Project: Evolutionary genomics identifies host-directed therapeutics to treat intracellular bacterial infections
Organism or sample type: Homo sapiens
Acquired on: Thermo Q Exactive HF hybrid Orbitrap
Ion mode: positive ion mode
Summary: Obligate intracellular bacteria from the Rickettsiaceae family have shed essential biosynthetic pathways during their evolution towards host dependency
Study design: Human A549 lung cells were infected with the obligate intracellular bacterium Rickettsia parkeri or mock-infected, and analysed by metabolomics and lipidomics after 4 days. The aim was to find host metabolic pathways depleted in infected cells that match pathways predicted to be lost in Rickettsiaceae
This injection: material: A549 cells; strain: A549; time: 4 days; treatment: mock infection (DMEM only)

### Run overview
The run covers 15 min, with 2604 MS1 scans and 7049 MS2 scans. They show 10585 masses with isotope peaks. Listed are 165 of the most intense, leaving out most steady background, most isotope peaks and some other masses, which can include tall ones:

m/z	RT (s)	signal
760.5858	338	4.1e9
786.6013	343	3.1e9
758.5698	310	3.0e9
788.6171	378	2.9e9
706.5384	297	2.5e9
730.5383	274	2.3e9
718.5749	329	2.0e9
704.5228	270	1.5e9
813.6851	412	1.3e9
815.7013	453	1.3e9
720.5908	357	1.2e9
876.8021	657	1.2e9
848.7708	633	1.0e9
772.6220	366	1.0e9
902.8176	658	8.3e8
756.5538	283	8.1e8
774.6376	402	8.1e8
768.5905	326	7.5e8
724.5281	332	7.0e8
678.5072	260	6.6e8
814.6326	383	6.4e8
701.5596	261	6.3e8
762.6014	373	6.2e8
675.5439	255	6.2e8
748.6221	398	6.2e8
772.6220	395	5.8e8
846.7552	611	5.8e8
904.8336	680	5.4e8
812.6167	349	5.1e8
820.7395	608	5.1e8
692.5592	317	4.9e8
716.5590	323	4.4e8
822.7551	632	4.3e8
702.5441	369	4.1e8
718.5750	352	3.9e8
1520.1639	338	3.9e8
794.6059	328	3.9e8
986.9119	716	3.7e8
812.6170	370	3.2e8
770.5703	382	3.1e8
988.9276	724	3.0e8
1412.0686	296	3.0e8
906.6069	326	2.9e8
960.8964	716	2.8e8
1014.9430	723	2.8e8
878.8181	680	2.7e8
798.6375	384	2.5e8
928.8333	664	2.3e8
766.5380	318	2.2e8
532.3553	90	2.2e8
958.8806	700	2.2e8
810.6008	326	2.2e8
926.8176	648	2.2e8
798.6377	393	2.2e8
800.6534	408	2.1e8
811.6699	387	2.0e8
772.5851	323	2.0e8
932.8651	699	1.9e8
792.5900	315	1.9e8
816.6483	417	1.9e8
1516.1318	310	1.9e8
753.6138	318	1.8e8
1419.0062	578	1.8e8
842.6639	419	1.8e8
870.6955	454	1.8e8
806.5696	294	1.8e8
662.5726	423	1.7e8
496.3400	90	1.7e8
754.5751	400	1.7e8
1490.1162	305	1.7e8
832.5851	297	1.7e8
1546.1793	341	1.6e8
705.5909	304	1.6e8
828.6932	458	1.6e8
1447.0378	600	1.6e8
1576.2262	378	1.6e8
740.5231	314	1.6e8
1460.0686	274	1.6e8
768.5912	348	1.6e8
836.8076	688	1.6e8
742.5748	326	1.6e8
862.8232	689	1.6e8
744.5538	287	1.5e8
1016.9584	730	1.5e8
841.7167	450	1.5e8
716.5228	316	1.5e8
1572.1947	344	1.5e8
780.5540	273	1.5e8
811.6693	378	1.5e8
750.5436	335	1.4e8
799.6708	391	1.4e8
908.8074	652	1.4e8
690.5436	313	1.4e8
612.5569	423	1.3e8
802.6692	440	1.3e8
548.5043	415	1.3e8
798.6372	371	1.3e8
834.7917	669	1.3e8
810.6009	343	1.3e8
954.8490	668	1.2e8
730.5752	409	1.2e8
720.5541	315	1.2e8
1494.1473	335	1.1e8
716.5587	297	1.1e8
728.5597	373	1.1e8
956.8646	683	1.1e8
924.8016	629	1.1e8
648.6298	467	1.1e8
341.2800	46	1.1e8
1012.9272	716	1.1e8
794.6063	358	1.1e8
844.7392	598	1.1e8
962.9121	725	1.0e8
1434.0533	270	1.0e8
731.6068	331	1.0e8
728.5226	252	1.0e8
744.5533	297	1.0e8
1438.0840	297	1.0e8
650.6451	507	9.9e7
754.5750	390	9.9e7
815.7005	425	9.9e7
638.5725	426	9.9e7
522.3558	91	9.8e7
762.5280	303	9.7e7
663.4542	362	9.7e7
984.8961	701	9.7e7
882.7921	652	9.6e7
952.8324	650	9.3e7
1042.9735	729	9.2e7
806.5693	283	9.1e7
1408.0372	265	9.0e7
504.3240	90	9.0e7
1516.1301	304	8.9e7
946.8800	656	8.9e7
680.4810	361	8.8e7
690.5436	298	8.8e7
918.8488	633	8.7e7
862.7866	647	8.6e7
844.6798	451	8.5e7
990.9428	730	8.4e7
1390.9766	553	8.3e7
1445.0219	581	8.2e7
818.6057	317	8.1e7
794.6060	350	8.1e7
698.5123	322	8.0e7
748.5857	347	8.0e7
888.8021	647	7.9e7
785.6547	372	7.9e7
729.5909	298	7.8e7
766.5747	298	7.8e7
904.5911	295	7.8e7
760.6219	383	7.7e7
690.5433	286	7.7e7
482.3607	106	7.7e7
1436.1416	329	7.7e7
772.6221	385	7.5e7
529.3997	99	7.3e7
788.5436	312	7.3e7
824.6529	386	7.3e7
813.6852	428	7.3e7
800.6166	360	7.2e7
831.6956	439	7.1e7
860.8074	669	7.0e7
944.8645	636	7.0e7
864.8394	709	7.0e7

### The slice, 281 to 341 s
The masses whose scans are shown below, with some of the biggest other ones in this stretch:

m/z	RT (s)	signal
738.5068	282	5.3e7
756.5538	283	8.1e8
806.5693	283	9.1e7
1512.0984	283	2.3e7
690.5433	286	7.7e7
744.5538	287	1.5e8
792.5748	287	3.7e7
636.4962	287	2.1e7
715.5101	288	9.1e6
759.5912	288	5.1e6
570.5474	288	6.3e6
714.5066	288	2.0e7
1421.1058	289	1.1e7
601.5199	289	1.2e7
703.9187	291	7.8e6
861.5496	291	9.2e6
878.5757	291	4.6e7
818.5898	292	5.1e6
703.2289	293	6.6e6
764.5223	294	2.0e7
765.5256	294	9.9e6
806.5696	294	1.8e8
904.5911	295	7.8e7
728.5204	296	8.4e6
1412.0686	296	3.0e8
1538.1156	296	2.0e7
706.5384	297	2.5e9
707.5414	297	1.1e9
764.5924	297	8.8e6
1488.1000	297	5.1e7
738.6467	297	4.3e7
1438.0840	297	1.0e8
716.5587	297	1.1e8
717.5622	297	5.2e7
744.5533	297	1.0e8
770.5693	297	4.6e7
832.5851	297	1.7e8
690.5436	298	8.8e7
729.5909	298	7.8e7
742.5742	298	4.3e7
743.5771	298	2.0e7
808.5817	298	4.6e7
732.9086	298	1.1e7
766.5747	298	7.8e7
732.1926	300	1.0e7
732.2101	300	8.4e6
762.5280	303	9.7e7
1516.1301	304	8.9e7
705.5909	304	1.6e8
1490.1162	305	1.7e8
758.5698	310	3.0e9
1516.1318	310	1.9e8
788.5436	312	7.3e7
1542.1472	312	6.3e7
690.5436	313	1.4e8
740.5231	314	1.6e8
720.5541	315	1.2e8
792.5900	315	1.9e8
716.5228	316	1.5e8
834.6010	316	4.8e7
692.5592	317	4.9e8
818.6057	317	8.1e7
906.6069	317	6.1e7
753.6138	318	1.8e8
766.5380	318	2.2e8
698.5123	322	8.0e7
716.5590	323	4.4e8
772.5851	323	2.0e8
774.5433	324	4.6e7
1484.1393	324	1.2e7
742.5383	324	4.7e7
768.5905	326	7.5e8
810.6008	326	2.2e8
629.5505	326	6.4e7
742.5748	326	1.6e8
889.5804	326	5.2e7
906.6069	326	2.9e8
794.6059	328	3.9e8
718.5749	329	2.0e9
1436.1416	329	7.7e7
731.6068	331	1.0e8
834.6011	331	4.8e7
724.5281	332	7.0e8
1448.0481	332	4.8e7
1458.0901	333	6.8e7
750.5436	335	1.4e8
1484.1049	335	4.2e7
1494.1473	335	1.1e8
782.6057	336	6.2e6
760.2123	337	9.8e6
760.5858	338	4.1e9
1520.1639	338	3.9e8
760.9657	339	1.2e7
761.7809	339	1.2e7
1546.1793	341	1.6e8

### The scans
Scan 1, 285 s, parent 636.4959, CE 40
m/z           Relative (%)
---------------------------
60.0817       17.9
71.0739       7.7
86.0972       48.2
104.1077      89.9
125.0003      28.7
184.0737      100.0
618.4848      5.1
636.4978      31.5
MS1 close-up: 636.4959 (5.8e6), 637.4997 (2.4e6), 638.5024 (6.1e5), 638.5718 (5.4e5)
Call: Tentatively the lipid LPC 26:0 (C34H70NO7P, [M+H]+). Confidence 0.58.
Peak assignments: 60.0817: C3H10N+ | 86.0972: C5H12N+ | 104.1077: C5H14NO+ | 125.0003: C2H6O4P+ | 184.0737: C5H15NO4P+ | 636.4978: C34H71NO7P+ precursor

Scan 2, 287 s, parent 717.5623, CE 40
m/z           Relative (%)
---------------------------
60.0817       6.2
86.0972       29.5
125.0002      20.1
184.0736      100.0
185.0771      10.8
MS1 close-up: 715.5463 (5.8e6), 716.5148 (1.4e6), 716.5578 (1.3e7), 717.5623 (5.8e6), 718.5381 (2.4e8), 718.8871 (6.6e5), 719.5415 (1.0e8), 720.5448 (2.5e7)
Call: Lipid PC O-32:2 (C40H78NO7P, [M+H]+); chains and positions are not fixed. What was isolated is the M+1 isotope of that ion. Confidence 0.91.

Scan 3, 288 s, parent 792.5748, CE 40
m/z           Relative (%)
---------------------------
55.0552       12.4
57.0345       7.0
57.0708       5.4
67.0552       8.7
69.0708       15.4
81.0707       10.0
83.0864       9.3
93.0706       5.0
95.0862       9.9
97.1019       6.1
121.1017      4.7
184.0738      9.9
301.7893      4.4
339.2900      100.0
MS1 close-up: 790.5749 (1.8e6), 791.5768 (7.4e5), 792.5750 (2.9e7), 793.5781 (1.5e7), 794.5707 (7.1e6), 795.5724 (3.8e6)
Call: Ion formula C42H83NO10P+; adduct and structure open.

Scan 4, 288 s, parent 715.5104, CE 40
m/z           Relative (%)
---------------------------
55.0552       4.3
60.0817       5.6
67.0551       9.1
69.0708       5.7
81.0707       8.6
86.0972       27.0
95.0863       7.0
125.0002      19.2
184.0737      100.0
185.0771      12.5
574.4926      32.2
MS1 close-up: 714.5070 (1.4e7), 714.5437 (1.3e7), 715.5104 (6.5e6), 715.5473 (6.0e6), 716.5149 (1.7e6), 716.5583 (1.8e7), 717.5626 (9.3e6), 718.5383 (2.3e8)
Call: Tentative composition C39H73NO8P+. What was isolated is the M+1 isotope of that ion. Confidence 0.81.

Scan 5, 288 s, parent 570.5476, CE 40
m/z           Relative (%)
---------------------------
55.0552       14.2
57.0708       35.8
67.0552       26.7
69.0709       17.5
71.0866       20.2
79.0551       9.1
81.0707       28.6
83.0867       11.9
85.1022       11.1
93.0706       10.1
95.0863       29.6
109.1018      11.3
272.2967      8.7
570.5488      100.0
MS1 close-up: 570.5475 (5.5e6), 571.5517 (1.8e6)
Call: Fragments with one fitting formula: 109.1018 C8H13+, 95.0863 C7H11+, 93.0706 C7H9+, 85.1022 C6H13+, 81.0707 C6H9+, 79.0551 C6H7+, 71.0866 C5H11+, 69.0709 C5H9+, 67.0552 C5H7+, 57.0708 C4H9+, 55.0552 C4H7+. Formula candidates: C35H72NO4+, score 0.50.

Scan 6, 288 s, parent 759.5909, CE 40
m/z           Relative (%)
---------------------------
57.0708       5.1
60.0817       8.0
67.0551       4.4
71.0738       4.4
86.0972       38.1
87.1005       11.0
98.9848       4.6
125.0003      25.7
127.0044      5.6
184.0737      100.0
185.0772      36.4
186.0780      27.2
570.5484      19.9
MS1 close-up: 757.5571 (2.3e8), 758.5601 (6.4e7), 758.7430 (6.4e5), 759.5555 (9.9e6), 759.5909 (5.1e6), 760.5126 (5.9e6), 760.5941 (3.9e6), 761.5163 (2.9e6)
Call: Fragments with one fitting formula: 86.0972 C5H12N+, 60.0817 C3H10N+, 57.0708 C4H9+. The spectrum may be mixed.

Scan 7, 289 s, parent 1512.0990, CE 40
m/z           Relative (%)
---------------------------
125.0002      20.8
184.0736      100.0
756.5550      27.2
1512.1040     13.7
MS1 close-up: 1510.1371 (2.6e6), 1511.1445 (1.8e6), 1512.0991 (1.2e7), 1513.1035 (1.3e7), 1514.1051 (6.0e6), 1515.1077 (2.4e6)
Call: Lipid PC 34:3 (C42H78NO8P, [2M+H]+); chains and positions are not fixed. This ion alone may not settle the call. Confidence 0.92.
Peak assignments: 125.0002: C2H6O4P+ | 184.0736: C5H15NO4P+ | 1512.1040: C84H157N2O16P2+ precursor

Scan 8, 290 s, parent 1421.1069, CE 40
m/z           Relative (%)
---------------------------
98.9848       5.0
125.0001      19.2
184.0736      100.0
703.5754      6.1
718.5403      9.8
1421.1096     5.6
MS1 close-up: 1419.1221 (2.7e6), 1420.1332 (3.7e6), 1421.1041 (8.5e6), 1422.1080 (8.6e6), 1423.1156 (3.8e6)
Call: Tentative composition C78H156N3O14P2+.
Peak assignments: 98.9848: H4O4P+ | 125.0001: C2H6O4P+ | 1421.1096: C78H156N3O14P2+ precursor

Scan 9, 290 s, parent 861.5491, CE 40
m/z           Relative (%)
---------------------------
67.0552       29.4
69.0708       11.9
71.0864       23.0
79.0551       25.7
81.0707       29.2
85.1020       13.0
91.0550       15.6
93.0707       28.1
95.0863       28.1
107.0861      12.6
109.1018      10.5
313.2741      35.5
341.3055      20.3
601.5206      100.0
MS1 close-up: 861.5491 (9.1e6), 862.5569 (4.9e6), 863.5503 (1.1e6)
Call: Ion formula C45H82O13P+; adduct and structure open. Confidence 0.98.
Peak assignments: 67.0552: C5H7+ | 69.0708: C5H9+ | 71.0864: C5H11+ | 79.0551: C6H7+ | 81.0707: C6H9+ | 85.1020: C6H13+ | 91.0550: C7H7+ | 93.0707: C7H9+ | 95.0863: C7H11+ | 107.0861: C8H11+ | 109.1018: C8H13+

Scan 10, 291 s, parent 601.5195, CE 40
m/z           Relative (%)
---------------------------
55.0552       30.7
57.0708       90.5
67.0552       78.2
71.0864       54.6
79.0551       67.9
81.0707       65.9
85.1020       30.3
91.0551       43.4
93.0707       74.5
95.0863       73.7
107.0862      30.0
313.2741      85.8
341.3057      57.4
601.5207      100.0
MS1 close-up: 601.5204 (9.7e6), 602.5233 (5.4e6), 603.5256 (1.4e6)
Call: Likely formula C39H70O5 ([M+H-H2O]+, ion C39H69O4+). Confidence 0.87. Likely class: Glycerolipids.
Peak assignments: 55.0552: C4H7+ | 57.0708: C4H9+ | 67.0552: C5H7+ | 71.0864: C5H11+ | 79.0551: C6H7+ | 81.0707: C6H9+ | 85.1020: C6H13+ | 91.0551: C7H7+ | 93.0707: C7H9+ | 95.0863: C7H11+ | 107.0862: C8H11+ | 601.5207: C39H69O4+ precursor

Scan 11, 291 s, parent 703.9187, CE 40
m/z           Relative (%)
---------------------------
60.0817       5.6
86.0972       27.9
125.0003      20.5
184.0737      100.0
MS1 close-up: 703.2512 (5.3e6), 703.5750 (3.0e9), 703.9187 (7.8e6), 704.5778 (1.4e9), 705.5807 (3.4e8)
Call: Fragments with one fitting formula: 86.0972 C5H12N+, 60.0817 C3H10N+. The spectrum may be mixed.

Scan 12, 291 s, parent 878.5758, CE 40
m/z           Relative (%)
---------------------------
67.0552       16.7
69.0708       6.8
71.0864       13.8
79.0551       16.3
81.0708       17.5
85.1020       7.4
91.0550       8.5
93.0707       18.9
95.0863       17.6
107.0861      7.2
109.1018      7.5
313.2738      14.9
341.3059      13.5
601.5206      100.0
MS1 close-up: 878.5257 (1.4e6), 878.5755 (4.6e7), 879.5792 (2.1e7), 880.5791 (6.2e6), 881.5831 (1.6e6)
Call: Lipid: PI 36:3 (C45H81O13P, [M+NH4]+).
Peak assignments: 67.0552: C5H7+ | 69.0708: C5H9+ | 71.0864: C5H11+ | 79.0551: C6H7+ | 81.0708: C6H9+ | 85.1020: C6H13+ | 91.0550: C7H7+ | 93.0707: C7H9+ | 95.0863: C7H11+ | 107.0861: C8H11+ | 109.1018: C8H13+

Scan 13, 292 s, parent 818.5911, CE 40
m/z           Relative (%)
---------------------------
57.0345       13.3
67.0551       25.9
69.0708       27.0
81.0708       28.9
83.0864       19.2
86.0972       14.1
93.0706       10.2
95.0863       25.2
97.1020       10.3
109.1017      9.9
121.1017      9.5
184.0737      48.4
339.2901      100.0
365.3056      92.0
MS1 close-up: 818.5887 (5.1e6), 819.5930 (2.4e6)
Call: Tentative composition C44H85NO10P+. This spectrum alone may not be enough to confirm it. Confidence 0.75.
Peak assignments: 57.0345: C3H5O+ | 67.0551: C5H7+ | 69.0708: C5H9+ | 81.0708: C6H9+ | 83.0864: C6H11+ | 86.0972: C5H12N+ | 93.0706: C7H9+ | 95.0863: C7H11+ | 97.1020: C7H13+ | 109.1017: C8H13+ | 121.1017: C9H13+ | 184.0737: C5H15NO4P+

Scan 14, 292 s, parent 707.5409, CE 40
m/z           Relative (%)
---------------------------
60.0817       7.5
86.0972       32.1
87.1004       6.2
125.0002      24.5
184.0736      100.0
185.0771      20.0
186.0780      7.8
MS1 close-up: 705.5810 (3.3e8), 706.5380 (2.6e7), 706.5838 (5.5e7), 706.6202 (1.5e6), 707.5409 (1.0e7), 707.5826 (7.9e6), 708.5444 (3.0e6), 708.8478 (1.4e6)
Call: Likely the lipid PC 30:0 (C38H76NO8P, [M+H]+). What was isolated is the M+1 isotope of that ion. Confidence 0.89.

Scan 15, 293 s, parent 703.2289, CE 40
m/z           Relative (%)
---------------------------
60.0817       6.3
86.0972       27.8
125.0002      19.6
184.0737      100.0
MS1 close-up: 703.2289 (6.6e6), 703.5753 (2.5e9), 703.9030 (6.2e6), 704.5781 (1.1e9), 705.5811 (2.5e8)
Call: Fragments with one fitting formula: 86.0972 C5H12N+, 60.0817 C3H10N+. The spectrum may be mixed.

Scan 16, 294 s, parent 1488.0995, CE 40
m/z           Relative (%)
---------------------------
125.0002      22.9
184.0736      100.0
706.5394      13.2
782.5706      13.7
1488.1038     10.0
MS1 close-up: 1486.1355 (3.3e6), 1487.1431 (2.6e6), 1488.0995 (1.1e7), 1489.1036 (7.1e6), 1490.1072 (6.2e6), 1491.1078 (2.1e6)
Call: Tentative composition C82H157N2O16P2+.
Peak assignments: 125.0002: C2H6O4P+ | 184.0736: C5H15NO4P+ | 1488.1038: C82H157N2O16P2+ precursor

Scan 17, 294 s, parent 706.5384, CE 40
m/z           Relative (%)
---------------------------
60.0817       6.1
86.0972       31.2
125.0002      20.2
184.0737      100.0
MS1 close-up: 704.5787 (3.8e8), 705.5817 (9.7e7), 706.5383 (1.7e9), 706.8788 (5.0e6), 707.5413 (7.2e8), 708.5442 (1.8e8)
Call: phosphatidylcholine; PC 30:0; C38H76NO8P; [M+H]+.
Peak assignments: 60.0817: C3H10N+ | 86.0972: C5H12N+ | 125.0002: C2H6O4P+ | 184.0737: C5H15NO4P+

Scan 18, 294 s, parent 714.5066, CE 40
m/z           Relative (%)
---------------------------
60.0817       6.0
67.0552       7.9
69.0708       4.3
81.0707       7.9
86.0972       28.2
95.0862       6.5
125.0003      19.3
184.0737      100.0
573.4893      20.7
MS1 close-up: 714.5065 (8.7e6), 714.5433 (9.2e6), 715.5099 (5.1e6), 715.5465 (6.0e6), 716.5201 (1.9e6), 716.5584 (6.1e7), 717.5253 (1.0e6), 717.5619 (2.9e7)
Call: Tentative composition C39H73NO8P+. Confidence 0.82. The spectrum may be mixed.
Peak assignments: 60.0817: C3H10N+ | 67.0552: C5H7+ | 69.0708: C5H9+ | 81.0707: C6H9+ | 86.0972: C5H12N+ | 95.0862: C7H11+ | 125.0003: C2H6O4P+ | 184.0737: C5H15NO4P+

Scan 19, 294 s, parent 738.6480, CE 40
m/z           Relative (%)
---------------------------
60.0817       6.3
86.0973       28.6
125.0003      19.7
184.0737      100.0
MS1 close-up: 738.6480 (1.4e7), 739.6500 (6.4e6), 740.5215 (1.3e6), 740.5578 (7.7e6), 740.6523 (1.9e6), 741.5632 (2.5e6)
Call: Fragments with one fitting formula: 86.0973 C5H12N+, 60.0817 C3H10N+.

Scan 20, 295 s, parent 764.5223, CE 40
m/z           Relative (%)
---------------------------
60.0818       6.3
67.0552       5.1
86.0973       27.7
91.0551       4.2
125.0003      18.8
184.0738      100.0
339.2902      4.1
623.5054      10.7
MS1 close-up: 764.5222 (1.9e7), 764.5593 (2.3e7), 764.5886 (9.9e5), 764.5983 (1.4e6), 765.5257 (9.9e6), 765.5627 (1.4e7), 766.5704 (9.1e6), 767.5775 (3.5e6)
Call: Tentative composition C43H75NO8P+. Confidence 0.76. Likely class: Glycerophospholipids. The spectrum may be mixed.
Peak assignments: 60.0818: C3H10N+ | 67.0552: C5H7+ | 86.0973: C5H12N+ | 91.0551: C7H7+ | 125.0003: C2H6O4P+ | 184.0738: C5H15NO4P+

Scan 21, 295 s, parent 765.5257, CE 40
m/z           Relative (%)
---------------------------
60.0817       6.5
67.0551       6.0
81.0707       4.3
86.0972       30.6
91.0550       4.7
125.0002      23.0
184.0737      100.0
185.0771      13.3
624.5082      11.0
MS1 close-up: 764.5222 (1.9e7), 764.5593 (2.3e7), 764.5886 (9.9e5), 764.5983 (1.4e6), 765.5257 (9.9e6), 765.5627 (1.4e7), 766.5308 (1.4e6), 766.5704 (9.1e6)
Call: Tentative composition C43H75NO8P+. What was isolated is the M+1 isotope of that ion. Confidence 0.74. The spectrum may be mixed.

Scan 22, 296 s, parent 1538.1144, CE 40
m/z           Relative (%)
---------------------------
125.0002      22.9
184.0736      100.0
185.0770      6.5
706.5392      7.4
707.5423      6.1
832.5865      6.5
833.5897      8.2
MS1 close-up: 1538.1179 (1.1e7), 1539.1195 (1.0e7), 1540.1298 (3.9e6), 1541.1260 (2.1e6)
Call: Likely the lipid PC 34:2 (C42H80NO8P, [2M+Na]+). This ion alone may not settle the call. Confidence 0.85.

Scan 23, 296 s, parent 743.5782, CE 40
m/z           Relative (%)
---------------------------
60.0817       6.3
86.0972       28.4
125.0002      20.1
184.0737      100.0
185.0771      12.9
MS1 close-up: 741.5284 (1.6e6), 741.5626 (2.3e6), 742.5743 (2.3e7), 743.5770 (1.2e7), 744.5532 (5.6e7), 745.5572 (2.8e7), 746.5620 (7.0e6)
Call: Likely the lipid PC O-34:3 (C42H80NO7P, [M+H]+). What was isolated is the M+1 isotope of that ion. Confidence 0.82.

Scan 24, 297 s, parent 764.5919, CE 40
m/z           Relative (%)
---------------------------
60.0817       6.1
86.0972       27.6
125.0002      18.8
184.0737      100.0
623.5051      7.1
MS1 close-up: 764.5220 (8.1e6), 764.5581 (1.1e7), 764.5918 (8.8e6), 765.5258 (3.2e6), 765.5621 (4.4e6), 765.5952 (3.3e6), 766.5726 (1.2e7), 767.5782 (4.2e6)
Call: Fragments with one fitting formula: 86.0972 C5H12N+, 60.0817 C3H10N+. The spectrum may be mixed.

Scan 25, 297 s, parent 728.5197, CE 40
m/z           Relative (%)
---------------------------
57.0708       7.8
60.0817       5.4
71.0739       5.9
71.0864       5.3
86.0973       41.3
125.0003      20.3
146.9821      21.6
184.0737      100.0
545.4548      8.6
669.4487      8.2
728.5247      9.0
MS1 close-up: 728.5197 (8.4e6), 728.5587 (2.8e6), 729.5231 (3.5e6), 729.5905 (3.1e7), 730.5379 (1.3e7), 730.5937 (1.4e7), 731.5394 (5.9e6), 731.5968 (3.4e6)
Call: Comes out with scan 17, and together they fit one molecule, C38H76NO8P, as [M+H]+ there and [M+Na]+ here. That would make the ion C38H76NNaO8P+.
Peak assignments: 57.0708: C4H9+ | 60.0817: C3H10N+ | 71.0864: C5H11+ | 86.0973: C5H12N+ | 146.9821: C2H5NaO4P+ | 728.5247: C38H76NNaO8P+ precursor

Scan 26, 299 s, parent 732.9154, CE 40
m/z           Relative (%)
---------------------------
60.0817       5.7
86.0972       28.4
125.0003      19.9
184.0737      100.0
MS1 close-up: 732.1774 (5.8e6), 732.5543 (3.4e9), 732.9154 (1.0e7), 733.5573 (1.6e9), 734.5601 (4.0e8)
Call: Fragments with one fitting formula: 86.0972 C5H12N+, 60.0817 C3H10N+. The spectrum may be mixed.

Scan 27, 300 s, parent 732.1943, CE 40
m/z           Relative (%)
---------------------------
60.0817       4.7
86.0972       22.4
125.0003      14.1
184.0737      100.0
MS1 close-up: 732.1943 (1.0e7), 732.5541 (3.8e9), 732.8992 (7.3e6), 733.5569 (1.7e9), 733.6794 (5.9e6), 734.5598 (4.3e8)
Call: Fragments with one fitting formula: 86.0972 C5H12N+. Formula candidates: C21H44NNaO23P+, score 0.13. The spectrum may be mixed.

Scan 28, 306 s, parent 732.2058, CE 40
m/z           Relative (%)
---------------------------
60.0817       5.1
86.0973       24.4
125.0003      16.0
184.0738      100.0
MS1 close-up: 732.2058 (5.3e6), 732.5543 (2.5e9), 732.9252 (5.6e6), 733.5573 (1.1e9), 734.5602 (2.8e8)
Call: Fragments with one fitting formula: 86.0973 C5H12N+, 60.0817 C3H10N+. Formula candidates: C34H39NO15P+, score 0.27; C39H35NNaO12+, score 0.15. The spectrum may be mixed.

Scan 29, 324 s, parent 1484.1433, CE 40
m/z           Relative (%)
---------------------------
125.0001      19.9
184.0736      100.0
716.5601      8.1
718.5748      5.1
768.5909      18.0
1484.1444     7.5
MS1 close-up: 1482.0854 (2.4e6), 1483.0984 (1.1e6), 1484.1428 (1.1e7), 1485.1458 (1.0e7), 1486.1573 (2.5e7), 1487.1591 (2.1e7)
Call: Likely the lipid PC O-34:3 (C42H80NO7P, [2M+H]+). This ion alone may not settle the call. Confidence 0.82.
Peak assignments: 125.0001: C2H6O4P+ | 1484.1444: C84H161N2O14P2+ precursor

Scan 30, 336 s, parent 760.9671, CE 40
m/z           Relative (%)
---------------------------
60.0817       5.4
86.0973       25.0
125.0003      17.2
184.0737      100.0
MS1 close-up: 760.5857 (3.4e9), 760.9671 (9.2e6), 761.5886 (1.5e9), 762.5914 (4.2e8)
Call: Fragments with one fitting formula: 86.0973 C5H12N+, 60.0817 C3H10N+. The spectrum may be mixed.

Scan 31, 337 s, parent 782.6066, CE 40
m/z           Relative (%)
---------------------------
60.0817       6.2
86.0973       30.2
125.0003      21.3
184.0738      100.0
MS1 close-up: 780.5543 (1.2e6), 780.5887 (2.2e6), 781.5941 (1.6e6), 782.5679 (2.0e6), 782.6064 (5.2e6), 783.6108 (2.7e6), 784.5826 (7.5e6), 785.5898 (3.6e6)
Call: Tentative composition C45H85NO7P+. Confidence 0.61.
Peak assignments: 60.0817: C3H10N+ | 86.0973: C5H12N+ | 125.0003: C2H6O4P+ | 184.0738: C5H15NO4P+

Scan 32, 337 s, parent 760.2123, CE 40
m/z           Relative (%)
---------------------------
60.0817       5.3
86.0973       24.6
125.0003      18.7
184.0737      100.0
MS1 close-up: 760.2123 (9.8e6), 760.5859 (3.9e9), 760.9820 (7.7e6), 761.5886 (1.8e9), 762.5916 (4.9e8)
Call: Fragments with one fitting formula: 86.0973 C5H12N+, 60.0817 C3H10N+. The spectrum may be mixed.

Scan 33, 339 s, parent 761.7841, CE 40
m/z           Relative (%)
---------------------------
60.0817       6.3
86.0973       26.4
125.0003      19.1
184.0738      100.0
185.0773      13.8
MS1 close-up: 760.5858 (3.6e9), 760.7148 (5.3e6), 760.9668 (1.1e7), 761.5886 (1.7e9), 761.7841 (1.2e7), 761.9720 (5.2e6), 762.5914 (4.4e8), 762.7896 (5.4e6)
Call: Fragments with one fitting formula: 86.0973 C5H12N+, 60.0817 C3H10N+. The spectrum may be mixed.

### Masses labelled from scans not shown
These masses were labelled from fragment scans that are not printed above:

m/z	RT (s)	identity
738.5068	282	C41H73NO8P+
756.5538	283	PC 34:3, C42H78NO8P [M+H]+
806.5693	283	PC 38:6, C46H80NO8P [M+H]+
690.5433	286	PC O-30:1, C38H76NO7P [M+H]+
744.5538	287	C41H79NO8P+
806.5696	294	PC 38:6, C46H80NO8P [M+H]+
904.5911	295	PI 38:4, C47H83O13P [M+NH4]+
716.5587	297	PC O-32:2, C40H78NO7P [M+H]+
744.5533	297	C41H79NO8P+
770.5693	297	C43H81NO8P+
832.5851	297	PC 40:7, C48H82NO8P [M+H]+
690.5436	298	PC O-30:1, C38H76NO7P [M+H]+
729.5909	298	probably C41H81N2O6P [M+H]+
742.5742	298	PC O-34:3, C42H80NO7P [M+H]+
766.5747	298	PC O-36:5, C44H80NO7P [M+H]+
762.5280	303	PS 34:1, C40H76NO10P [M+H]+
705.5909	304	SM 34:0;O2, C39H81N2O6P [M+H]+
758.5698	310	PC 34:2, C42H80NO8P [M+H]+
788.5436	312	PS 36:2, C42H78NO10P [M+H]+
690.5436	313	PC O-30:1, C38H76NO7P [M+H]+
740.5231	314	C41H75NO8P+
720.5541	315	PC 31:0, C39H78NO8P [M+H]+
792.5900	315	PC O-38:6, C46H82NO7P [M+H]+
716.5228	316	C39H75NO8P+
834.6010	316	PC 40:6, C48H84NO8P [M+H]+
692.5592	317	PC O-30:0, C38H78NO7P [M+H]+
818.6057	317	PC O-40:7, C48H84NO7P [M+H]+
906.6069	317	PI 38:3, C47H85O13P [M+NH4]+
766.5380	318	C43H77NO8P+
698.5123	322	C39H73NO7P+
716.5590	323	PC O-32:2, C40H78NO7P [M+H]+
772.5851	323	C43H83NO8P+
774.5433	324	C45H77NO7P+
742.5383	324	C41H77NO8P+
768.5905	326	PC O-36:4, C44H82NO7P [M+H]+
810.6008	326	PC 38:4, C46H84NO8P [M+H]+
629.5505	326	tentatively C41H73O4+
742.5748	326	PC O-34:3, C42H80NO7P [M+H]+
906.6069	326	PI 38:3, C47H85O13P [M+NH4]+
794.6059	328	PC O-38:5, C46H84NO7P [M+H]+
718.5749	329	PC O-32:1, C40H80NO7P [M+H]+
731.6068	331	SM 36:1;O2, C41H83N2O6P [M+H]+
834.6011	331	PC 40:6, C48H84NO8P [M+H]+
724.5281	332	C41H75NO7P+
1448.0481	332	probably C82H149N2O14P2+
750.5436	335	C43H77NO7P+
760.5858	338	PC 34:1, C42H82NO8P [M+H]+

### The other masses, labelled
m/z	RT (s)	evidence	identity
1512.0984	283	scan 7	likely PC 34:3, C42H78NO8P [2M+H]+
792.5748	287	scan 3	probably C42H83NO10P+
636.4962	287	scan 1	tentatively LPC 26:0, C34H70NO7P [M+H]+
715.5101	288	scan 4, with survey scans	probably an isotope peak of 714.5066
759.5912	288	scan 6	no label
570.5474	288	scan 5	no label
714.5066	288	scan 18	tentatively C39H73NO8P+ (the spectrum may be mixed)
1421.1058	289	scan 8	tentatively C78H156N3O14P2+
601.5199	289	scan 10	probably C39H70O5 [M+H-H2O]+
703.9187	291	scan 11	no label
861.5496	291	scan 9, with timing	probably [M+H]+ of the molecule that gives 878.5757 (PI 36:3)
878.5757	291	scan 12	PI 36:3, C45H81O13P [M+NH4]+
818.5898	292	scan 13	tentatively C44H85NO10P+
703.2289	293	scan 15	no label
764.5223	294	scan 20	tentatively C43H75NO8P+ (the spectrum may be mixed)
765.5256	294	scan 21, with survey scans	probably an isotope peak of 764.5223
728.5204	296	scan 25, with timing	probably [M+Na]+ of the molecule that gives 706.5384 (PC 30:0)
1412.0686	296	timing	probably [2M+H]+ of the molecule that gives 706.5384 (PC 30:0)
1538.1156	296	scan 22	likely PC 34:2, C42H80NO8P [2M+Na]+
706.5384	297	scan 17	PC 30:0, C38H76NO8P [M+H]+
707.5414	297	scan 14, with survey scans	probably an isotope peak of 706.5384
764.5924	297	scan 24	no label
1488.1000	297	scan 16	tentatively C82H157N2O16P2+
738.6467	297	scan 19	no label
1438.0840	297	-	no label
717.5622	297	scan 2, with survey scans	probably an isotope peak of 716.5587
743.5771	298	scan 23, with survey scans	probably an isotope peak of 742.5742
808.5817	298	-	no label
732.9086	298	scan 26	no label
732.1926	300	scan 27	no label
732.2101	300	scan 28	no label
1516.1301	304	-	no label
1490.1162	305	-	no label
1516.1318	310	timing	probably [2M+H]+ of the molecule that gives 758.5698 (PC 34:2)
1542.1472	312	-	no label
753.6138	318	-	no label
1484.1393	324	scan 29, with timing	probably [2M+H]+ of the molecule that gives 742.5748 (PC O-34:3)
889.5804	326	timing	probably [M+H]+ of the molecule that gives 906.6069 (PI 38:3)
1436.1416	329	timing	probably [2M+H]+ of the molecule that gives 718.5749 (PC O-32:1)
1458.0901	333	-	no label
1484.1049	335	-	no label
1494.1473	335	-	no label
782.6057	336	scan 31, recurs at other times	tentatively C45H85NO7P+ (perhaps background, or a peak's tail)
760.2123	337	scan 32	no label
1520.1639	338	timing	probably [2M+H]+ of the molecule that gives 760.5858 (PC 34:1)
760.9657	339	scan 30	no label
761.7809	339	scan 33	no label
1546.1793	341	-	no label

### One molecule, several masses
- At 291 s, 2 masses probably come from one molecule, PI 36:3 (C45H81O13P): 878.5757 [M+NH4]+ and 861.5496 [M+H]+.
- At 297 s, 3 masses probably come from one molecule, PC 30:0 (C38H76NO8P): 706.5384 [M+H]+, 728.5204 [M+Na]+ and 1412.0686 [2M+H]+.
- At 310 s, 2 masses probably come from one molecule, PC 34:2 (C42H80NO8P): 758.5698 [M+H]+ and 1516.1318 [2M+H]+.
- At 326 s, 2 masses probably come from one molecule, PI 38:3 (C47H85O13P): 906.6069 [M+NH4]+ and 889.5804 [M+H]+.
- At 326 s, 2 masses probably come from one molecule, PC O-34:3 (C42H80NO7P): 742.5748 [M+H]+ and 1484.1393 [2M+H]+.
- At 329 s, 2 masses probably come from one molecule, PC O-32:1 (C40H80NO7P): 718.5749 [M+H]+ and 1436.1416 [2M+H]+.
- At 338 s, 2 masses probably come from one molecule, PC 34:1 (C42H82NO8P): 760.5858 [M+H]+ and 1520.1639 [2M+H]+.